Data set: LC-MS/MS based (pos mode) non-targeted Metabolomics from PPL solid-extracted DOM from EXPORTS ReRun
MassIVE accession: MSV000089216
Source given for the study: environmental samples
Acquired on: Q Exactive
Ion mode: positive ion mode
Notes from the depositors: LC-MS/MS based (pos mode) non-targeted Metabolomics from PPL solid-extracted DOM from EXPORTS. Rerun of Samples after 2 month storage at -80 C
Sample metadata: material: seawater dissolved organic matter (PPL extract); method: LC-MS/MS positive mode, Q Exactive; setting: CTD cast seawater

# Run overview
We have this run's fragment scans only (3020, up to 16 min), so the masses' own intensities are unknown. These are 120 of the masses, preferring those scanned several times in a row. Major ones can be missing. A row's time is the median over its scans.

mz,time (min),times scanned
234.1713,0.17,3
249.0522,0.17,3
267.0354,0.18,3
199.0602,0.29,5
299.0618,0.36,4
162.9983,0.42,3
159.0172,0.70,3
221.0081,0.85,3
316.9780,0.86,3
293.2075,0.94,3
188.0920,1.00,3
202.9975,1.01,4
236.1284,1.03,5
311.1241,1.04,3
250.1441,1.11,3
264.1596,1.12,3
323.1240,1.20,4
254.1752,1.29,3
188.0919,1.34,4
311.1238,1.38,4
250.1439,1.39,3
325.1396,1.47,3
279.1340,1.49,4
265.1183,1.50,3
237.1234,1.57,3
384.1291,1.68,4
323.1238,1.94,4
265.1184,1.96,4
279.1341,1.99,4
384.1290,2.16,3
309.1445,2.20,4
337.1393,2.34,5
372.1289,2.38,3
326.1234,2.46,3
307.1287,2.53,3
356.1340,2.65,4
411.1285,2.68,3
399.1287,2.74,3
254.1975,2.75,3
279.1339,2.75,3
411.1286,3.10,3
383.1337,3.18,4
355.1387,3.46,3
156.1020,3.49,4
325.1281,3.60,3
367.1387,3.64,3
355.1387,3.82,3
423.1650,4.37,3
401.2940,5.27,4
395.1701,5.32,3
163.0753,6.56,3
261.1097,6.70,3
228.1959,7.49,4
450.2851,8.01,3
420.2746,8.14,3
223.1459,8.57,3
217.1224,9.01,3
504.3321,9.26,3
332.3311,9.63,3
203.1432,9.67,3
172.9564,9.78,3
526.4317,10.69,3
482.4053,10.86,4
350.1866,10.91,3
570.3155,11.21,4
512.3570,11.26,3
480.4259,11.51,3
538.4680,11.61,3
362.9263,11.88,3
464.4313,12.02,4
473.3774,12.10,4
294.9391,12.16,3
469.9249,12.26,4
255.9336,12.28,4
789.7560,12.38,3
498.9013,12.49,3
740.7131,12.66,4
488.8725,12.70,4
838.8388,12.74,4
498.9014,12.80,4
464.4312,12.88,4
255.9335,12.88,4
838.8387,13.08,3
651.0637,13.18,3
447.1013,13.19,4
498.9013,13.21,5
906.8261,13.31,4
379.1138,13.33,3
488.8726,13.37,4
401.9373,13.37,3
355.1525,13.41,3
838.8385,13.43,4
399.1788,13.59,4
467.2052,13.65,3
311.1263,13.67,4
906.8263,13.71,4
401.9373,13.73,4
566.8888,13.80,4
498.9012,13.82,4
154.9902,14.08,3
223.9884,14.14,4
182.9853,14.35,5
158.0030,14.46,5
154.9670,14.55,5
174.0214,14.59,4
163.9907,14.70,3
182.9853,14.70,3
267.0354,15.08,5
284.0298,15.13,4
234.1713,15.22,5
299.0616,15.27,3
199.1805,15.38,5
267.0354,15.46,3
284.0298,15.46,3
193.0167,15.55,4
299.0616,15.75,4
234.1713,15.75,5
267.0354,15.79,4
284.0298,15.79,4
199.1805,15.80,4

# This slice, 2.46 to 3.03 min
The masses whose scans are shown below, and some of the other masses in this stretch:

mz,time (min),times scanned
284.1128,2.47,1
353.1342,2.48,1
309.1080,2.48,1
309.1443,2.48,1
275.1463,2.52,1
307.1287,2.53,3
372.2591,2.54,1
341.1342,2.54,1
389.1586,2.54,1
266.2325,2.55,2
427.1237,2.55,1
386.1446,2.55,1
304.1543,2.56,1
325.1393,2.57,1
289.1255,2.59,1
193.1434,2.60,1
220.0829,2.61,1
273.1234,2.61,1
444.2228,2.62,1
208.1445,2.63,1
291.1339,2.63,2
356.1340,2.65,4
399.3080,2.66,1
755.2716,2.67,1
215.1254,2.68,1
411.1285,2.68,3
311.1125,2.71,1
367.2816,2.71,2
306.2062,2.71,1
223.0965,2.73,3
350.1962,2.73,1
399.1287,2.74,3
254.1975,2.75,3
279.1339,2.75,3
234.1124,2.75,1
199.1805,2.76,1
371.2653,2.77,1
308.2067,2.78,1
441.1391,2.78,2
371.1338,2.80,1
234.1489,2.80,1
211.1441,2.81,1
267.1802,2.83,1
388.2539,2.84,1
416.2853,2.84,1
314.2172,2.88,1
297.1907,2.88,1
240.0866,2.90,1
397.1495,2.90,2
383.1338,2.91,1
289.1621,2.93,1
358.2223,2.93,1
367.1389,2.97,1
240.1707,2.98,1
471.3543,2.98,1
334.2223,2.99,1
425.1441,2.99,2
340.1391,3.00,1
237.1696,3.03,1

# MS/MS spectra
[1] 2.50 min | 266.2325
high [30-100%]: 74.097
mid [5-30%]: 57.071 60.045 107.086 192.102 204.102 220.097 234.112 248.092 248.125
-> Ion formula probably C13H32NO4+. The call may need more than this one scan.
Annotated peaks:
  57.071: C4H9+
  107.086: C8H11+

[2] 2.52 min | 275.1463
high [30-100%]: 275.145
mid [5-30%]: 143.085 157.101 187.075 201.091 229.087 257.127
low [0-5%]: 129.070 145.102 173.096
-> Reads as calcium adduct ion (CaC11H27N2OS+).

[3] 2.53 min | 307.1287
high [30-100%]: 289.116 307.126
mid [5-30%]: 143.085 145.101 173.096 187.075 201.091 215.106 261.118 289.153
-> No formula scored well. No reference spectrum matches.

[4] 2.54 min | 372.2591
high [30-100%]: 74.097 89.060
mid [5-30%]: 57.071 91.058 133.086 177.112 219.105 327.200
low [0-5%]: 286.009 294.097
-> Ion formula probably C16H38NO8+.
Annotated peaks:
  57.071: C4H9+
  89.060: C4H9O2+
  133.086: C6H13O3+
  177.112: C8H17O4+

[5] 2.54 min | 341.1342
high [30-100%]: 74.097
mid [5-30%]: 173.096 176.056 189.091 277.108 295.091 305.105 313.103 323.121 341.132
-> Reads as calcium adduct ion (CaC9H25N4O7+).

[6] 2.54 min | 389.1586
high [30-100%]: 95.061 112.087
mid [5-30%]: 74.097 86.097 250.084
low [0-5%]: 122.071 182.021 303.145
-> Small ions: 112.087 C5H10N3+, 95.061 C5H7N2+, 86.097 C5H12N+, 74.097 C4H12N+. Possible markers: 86.097 (leucine or isoleucine immonium). No formula scored well. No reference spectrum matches.

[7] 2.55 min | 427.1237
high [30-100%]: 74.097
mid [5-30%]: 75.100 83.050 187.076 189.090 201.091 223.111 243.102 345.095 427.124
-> Small ions: 83.050 C5H7O+, 74.097 C4H12N+. No formula scored well. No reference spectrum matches.

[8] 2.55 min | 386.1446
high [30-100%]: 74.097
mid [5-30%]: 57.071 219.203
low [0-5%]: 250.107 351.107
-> Ion formula probably C17H24NO9+. A better scan would help confirm this.
Annotated peaks:
  57.071: C4H9+
  250.107: C13H16NO4+

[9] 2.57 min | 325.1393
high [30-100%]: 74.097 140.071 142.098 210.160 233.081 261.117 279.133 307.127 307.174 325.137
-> Small ions: 142.098 C6H12N3O+, 74.097 C4H12N+. No formula scored well. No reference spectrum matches.

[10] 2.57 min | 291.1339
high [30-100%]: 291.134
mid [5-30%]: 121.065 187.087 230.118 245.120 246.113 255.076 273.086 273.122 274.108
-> Ion formula probably C15H19N2O4+. A better scan would help confirm this.
Annotated peaks:
  121.065: C8H9O+
  187.087: C11H11N2O+
  230.118: C14H16NO2+ (loss of CH3NO2)
  246.113: C14H16NO3+ (loss of CH3NO)
  274.108: C15H16NO4+ (loss of NH3)
  291.134: C15H19N2O4+ precursor

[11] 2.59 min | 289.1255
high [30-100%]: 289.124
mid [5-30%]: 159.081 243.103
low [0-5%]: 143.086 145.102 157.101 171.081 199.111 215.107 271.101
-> Small ions: 171.081 C12H11O+, 159.081 C11H11O+, 145.102 C11H13+, 143.086 C11H11+. No formula scored well. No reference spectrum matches.

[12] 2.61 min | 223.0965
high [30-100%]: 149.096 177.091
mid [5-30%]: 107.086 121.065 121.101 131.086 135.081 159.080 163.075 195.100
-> Likely formula C12H14O4 ([M+H]+, ion C12H15O4+).
Annotated peaks:
  107.086: C8H11+
  121.065: C8H9O+
  121.101: C9H13+
  131.086: C10H11+ (loss of C2H4O4)
  135.081: C9H11O+ (loss of C3H4O3)
  149.096: C10H13O+ (loss of C2H2O3)
  159.080: C11H11O+ (loss of CH2O2 + H2O)
  163.075: C10H11O2+ (loss of C2H4O2)

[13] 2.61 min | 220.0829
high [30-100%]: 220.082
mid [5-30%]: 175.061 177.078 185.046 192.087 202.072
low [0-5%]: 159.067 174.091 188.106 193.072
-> Likely formula C9H9N5O2 ([M+H]+, ion C9H10N5O2+).

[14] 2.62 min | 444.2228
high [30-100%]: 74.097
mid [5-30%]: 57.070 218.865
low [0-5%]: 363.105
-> Ion formula probably C21H34NO9+. The call may need more than this one scan.
Annotated peaks:
  57.070: C4H9+

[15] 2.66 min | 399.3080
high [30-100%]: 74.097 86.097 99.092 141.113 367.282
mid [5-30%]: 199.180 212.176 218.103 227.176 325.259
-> Small ions: 99.092 C5H11N2+, 86.097 C5H12N+, 74.097 C4H12N+. Possible markers: 86.097 (leucine or isoleucine immonium). No formula scored well. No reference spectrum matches.

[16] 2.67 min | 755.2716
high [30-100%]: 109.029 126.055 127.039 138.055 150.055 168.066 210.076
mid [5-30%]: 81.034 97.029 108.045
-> Ion formula probably C30H47N2O20+.
Annotated peaks:
  81.034: C5H5O+
  97.029: C5H5O2+
  108.045: C6H6NO+
  109.029: C6H5O2+
  126.055: C6H8NO2+
  127.039: C6H7O3+
  138.055: C7H8NO2+
  150.055: C8H8NO2+
  168.066: C8H10NO3+
  210.076: C10H12NO4+

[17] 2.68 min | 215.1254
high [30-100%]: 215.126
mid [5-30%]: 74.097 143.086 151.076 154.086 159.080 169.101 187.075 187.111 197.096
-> Ion formula C9H20NaO4+; adduct and structure open. This ion alone may not settle the call.

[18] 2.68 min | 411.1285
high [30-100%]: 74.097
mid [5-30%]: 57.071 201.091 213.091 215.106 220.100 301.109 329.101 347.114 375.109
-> Ion formula probably C19H23O10+.

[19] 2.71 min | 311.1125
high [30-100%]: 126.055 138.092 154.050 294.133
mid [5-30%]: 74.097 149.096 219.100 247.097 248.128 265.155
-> Likely formula C15H18O7 ([M+H]+, ion C15H19O7+).

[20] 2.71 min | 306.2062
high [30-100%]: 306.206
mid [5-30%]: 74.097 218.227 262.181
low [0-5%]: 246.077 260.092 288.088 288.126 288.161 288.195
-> Ion formula C18H28NO3+; adduct and structure open.

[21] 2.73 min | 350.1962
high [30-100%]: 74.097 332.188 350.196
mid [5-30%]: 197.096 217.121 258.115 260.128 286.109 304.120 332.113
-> Ion formula probably C19H28NO5+.

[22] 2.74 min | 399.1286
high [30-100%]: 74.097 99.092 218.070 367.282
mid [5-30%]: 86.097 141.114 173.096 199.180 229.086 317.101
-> Small ions: 141.114 C6H13N4+, 99.092 C5H11N2+, 86.097 C5H12N+, 74.097 C4H12N+. Possible markers: 86.097 (leucine or isoleucine immonium). No formula scored well. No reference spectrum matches.

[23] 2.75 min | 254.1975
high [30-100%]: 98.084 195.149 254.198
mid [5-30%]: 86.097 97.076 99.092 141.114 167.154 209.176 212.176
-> Ion formula probably C12H24N5O+.
Annotated peaks:
  86.097: C5H12N+
  97.076: C5H9N2+
  99.092: C5H11N2+
  141.114: C6H13N4+
  167.154: C10H19N2+ (loss of C2H5N3O)
  195.149: C11H19N2O+ (loss of CH5N3)
  209.176: C11H21N4+ (loss of CH3NO)
  212.176: C11H22N3O+ (loss of CH2N2)
  254.198: C12H24N5O+ precursor

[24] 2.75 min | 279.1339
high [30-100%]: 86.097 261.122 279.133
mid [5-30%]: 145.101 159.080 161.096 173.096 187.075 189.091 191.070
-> Small ions: 145.101 C11H13+, 86.097 C5H12N+. Possible markers: 86.097 (leucine or isoleucine immonium). No formula scored well. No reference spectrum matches.

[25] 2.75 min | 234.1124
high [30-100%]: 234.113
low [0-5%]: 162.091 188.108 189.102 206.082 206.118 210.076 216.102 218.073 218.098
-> Ion formula C13H16NO3+; adduct and structure open. A better scan would help confirm this.
Annotated peaks:
  162.091: C10H12NO+ (loss of C3H4O2)
  188.108: C12H14NO+ (loss of CH2O2)
  206.082: C11H12NO3+ (loss of C2H4)
  206.118: C12H16NO2+ (loss of CO)
  216.102: C13H14NO2+ (loss of H2O)
  234.113: C13H16NO3+ precursor

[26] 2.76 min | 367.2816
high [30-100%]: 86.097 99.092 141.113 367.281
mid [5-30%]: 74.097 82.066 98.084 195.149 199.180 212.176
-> Small ions: 99.092 C5H11N2+, 86.097 C5H12N+, 82.066 C5H8N+, 74.097 C4H12N+. Possible markers: 86.097 (leucine or isoleucine immonium). No formula scored well. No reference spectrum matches.

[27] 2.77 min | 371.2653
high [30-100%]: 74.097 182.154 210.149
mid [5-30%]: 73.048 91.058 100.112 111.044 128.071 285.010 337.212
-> Tentatively N'-[6-[(6-amino-6-oxohexanoyl)amino]hexyl]hexanediamide, NC(=O)CCCCC(=O)NCCCCCCNC(=O)CCCCC(N)=O or a related isomer (C18H34N4O4, [M+H]+).
Possible structures (probability):
  N'-[6-[(6-amino-6-oxohexanoyl)amino]hexyl]hexanediamide, NC(=O)CCCCC(=O)NCCCCCCNC(=O)CCCCC(N)=O as [M+H]+ 0.41
  O=C1CCCCC(=O)NC(=O)CCCCC(=O)NCCCCCCN1 as [M+NH4]+ (in silico) 0.03
  other 0.56
Annotated peaks:
  74.097: C4H12N+
  100.112: C6H14N+
  111.044: C6H7O2+
  128.071: C6H10NO2+
  182.154: C11H20NO+
  210.149: C12H20NO2+

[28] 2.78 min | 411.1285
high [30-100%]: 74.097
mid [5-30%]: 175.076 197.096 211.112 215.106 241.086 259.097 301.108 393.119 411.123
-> Likely formula C19H22O10 ([M+H]+, ion C19H23O10+).

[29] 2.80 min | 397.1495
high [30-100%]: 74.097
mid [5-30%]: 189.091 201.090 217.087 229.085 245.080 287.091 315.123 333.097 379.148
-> Ion formula C19H25O9+; adduct and structure open. A better scan would help confirm this.

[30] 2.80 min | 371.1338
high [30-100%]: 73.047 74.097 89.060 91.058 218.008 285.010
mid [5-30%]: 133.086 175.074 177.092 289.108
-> Ion formula probably C17H23O9+. A better scan would help confirm this.

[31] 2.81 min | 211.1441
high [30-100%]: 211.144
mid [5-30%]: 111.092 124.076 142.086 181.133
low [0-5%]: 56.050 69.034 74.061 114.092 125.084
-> Ion formula probably C11H19N2O2+.
Annotated peaks:
  56.050: C3H6N+
  69.034: C4H5O+
  74.061: C3H8NO+
  111.092: C6H11N2+
  114.092: C6H12NO+ (loss of C5H7NO)
  124.076: C7H10NO+ (loss of C4H9NO)
  142.086: C7H12NO2+ (loss of C4H7N)
  181.133: C10H17N2O+ (loss of CH2O)
  211.144: C11H19N2O2+ precursor

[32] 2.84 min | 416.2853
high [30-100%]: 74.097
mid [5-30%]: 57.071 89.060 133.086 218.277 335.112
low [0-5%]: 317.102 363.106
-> Ion formula probably C18H42NO9+. A better scan would help confirm this.
Annotated peaks:
  57.071: C4H9+
  89.060: C4H9O2+
  133.086: C6H13O3+

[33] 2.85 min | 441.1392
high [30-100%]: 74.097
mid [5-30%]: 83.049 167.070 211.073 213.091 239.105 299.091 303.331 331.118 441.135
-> Small ions: 83.049 C5H7O+, 74.097 C4H12N+. No formula scored well. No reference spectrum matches.

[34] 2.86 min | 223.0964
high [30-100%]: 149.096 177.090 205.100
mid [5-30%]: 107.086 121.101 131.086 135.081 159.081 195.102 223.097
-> Likely formula C12H14O4 ([M+H]+, ion C12H15O4+).
Annotated peaks:
  107.086: C8H11+
  121.101: C9H13+
  131.086: C10H11+ (loss of C2H4O4)
  135.081: C9H11O+ (loss of C3H4O3)
  149.096: C10H13O+ (loss of C2H2O3)
  159.081: C11H11O+ (loss of CH2O2 + H2O)
  195.102: C11H15O3+ (loss of CO)
  223.097: C12H15O4+ precursor

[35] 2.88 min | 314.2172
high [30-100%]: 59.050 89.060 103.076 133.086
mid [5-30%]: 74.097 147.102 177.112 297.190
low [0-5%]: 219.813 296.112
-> [M+NH4]+ of C13H28O7, probably hexaethylene glycol monomethyl ether, COCCOCCOCCOCCOCCOCCO.
Possible structures for C13H28O7 [M+NH4]+ (probability):
  hexaethylene glycol monomethyl ether, COCCOCCOCCOCCOCCOCCO 0.77
  other 0.23
Annotated peaks:
  59.050: C3H7O+
  89.060: C4H9O2+
  103.076: C5H11O2+ from *CCOCCOC
  133.086: C6H13O3+
  147.102: C7H15O3+ from *CCOCCOCCOC

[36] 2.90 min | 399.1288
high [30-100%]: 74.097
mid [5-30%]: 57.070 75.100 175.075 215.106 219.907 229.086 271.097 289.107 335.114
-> Ion formula C18H23O10+; adduct and structure open. A better scan would help confirm this. Some main peaks are unassigned, so the spectrum may be mixed.

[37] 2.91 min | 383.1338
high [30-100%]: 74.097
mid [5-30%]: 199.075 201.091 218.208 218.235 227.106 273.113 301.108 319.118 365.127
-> Likely formula C18H22O9 ([M+H]+, ion C18H23O9+).

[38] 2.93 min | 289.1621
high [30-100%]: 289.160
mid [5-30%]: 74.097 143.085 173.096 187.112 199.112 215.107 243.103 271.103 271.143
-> Small ions: 74.097 C4H12N+. No formula scored well. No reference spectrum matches.

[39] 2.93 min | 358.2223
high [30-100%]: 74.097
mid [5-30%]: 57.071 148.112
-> Ion formula probably C18H32NO6+.
Annotated peaks:
  57.071: C4H9+
  74.097: C4H12N+
  148.112: C10H14N+

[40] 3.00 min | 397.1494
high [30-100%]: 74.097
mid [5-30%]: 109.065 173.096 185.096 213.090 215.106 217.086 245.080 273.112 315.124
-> Ion formula C19H25O9+; adduct and structure open. A better scan would help confirm this.

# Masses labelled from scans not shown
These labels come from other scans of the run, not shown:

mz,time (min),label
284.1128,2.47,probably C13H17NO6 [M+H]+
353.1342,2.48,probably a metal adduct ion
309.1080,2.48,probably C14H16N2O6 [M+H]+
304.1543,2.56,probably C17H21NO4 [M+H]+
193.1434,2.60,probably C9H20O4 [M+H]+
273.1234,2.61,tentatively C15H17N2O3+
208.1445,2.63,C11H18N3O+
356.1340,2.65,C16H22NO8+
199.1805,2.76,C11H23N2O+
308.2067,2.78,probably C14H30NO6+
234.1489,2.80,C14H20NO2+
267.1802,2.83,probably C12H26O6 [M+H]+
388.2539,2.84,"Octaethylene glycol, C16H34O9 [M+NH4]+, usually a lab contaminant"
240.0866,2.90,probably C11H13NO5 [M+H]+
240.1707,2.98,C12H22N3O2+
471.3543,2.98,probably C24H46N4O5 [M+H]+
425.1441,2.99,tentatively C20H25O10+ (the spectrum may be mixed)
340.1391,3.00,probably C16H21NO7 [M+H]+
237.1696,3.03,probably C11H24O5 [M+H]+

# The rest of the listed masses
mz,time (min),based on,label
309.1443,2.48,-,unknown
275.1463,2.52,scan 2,probably a calcium adduct ion
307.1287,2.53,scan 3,unknown
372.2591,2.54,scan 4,"tentatively C16H38NO8+, in a PEG-type series, so probably a contaminant"
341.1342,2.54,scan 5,probably a calcium adduct ion
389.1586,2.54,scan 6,unknown
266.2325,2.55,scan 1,tentatively C13H32NO4+
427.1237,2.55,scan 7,unknown
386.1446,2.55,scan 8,tentatively C17H24NO9+
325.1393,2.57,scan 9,unknown
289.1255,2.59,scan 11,unknown
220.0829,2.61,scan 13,probably C9H9N5O2 [M+H]+
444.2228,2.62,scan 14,tentatively C21H34NO9+
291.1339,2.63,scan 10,tentatively C15H19N2O4+
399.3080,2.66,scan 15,unknown
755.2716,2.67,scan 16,tentatively C30H47N2O20+
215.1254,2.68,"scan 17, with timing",probably [M+Na]+ of the molecule that gives 193.1434 (C9H20O4)
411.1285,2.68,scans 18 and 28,probably C19H22O10 [M+H]+
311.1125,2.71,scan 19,probably C15H18O7 [M+H]+
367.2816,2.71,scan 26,unknown
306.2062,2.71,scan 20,probably C18H28NO3+
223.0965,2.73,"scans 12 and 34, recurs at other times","probably C12H14O4 [M+H]+ (perhaps background, or a peak's tail)"
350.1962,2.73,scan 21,tentatively C19H28NO5+
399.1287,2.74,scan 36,probably C18H23O10+ (the spectrum may be mixed)
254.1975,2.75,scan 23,tentatively C12H24N5O+
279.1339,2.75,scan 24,unknown
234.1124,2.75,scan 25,probably C13H16NO3+
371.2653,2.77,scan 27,"tentatively N'-[6-[(6-amino-6-oxohexanoyl)amino]hexyl]hexanediamide or an isomer, C18H34N4O4 [M+H]+, usually a lab contaminant"
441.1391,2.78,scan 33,unknown
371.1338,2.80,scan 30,tentatively C17H23O9+
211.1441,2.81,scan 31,tentatively C11H19N2O2+
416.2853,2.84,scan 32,"tentatively C18H42NO9+, in a PEG-type series, so probably a contaminant"
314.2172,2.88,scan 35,"likely hexaethylene glycol monomethyl ether, C13H28O7 [M+NH4]+, usually a lab contaminant"
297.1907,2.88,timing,"probably [M+H]+ of the molecule that gives 314.2172 (likely hexaethylene glycol monomethyl ether), usually a lab contaminant"
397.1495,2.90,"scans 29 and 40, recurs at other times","probably C19H25O9+ (perhaps background, or a peak's tail)"
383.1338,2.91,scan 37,probably C18H22O9 [M+H]+
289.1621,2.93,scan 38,unknown
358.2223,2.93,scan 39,tentatively C18H32NO6+
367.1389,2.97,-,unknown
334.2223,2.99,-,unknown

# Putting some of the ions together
- At 2.60 min, 2 masses probably come from one molecule, C9H20O4: 193.1434 [M+H]+ and 215.1254 [M+Na]+.
- At 2.88 min, 2 masses probably come from one molecule, likely hexaethylene glycol monomethyl ether (C13H28O7), usually a lab contaminant: 314.2172 [M+NH4]+ and 297.1907 [M+H]+.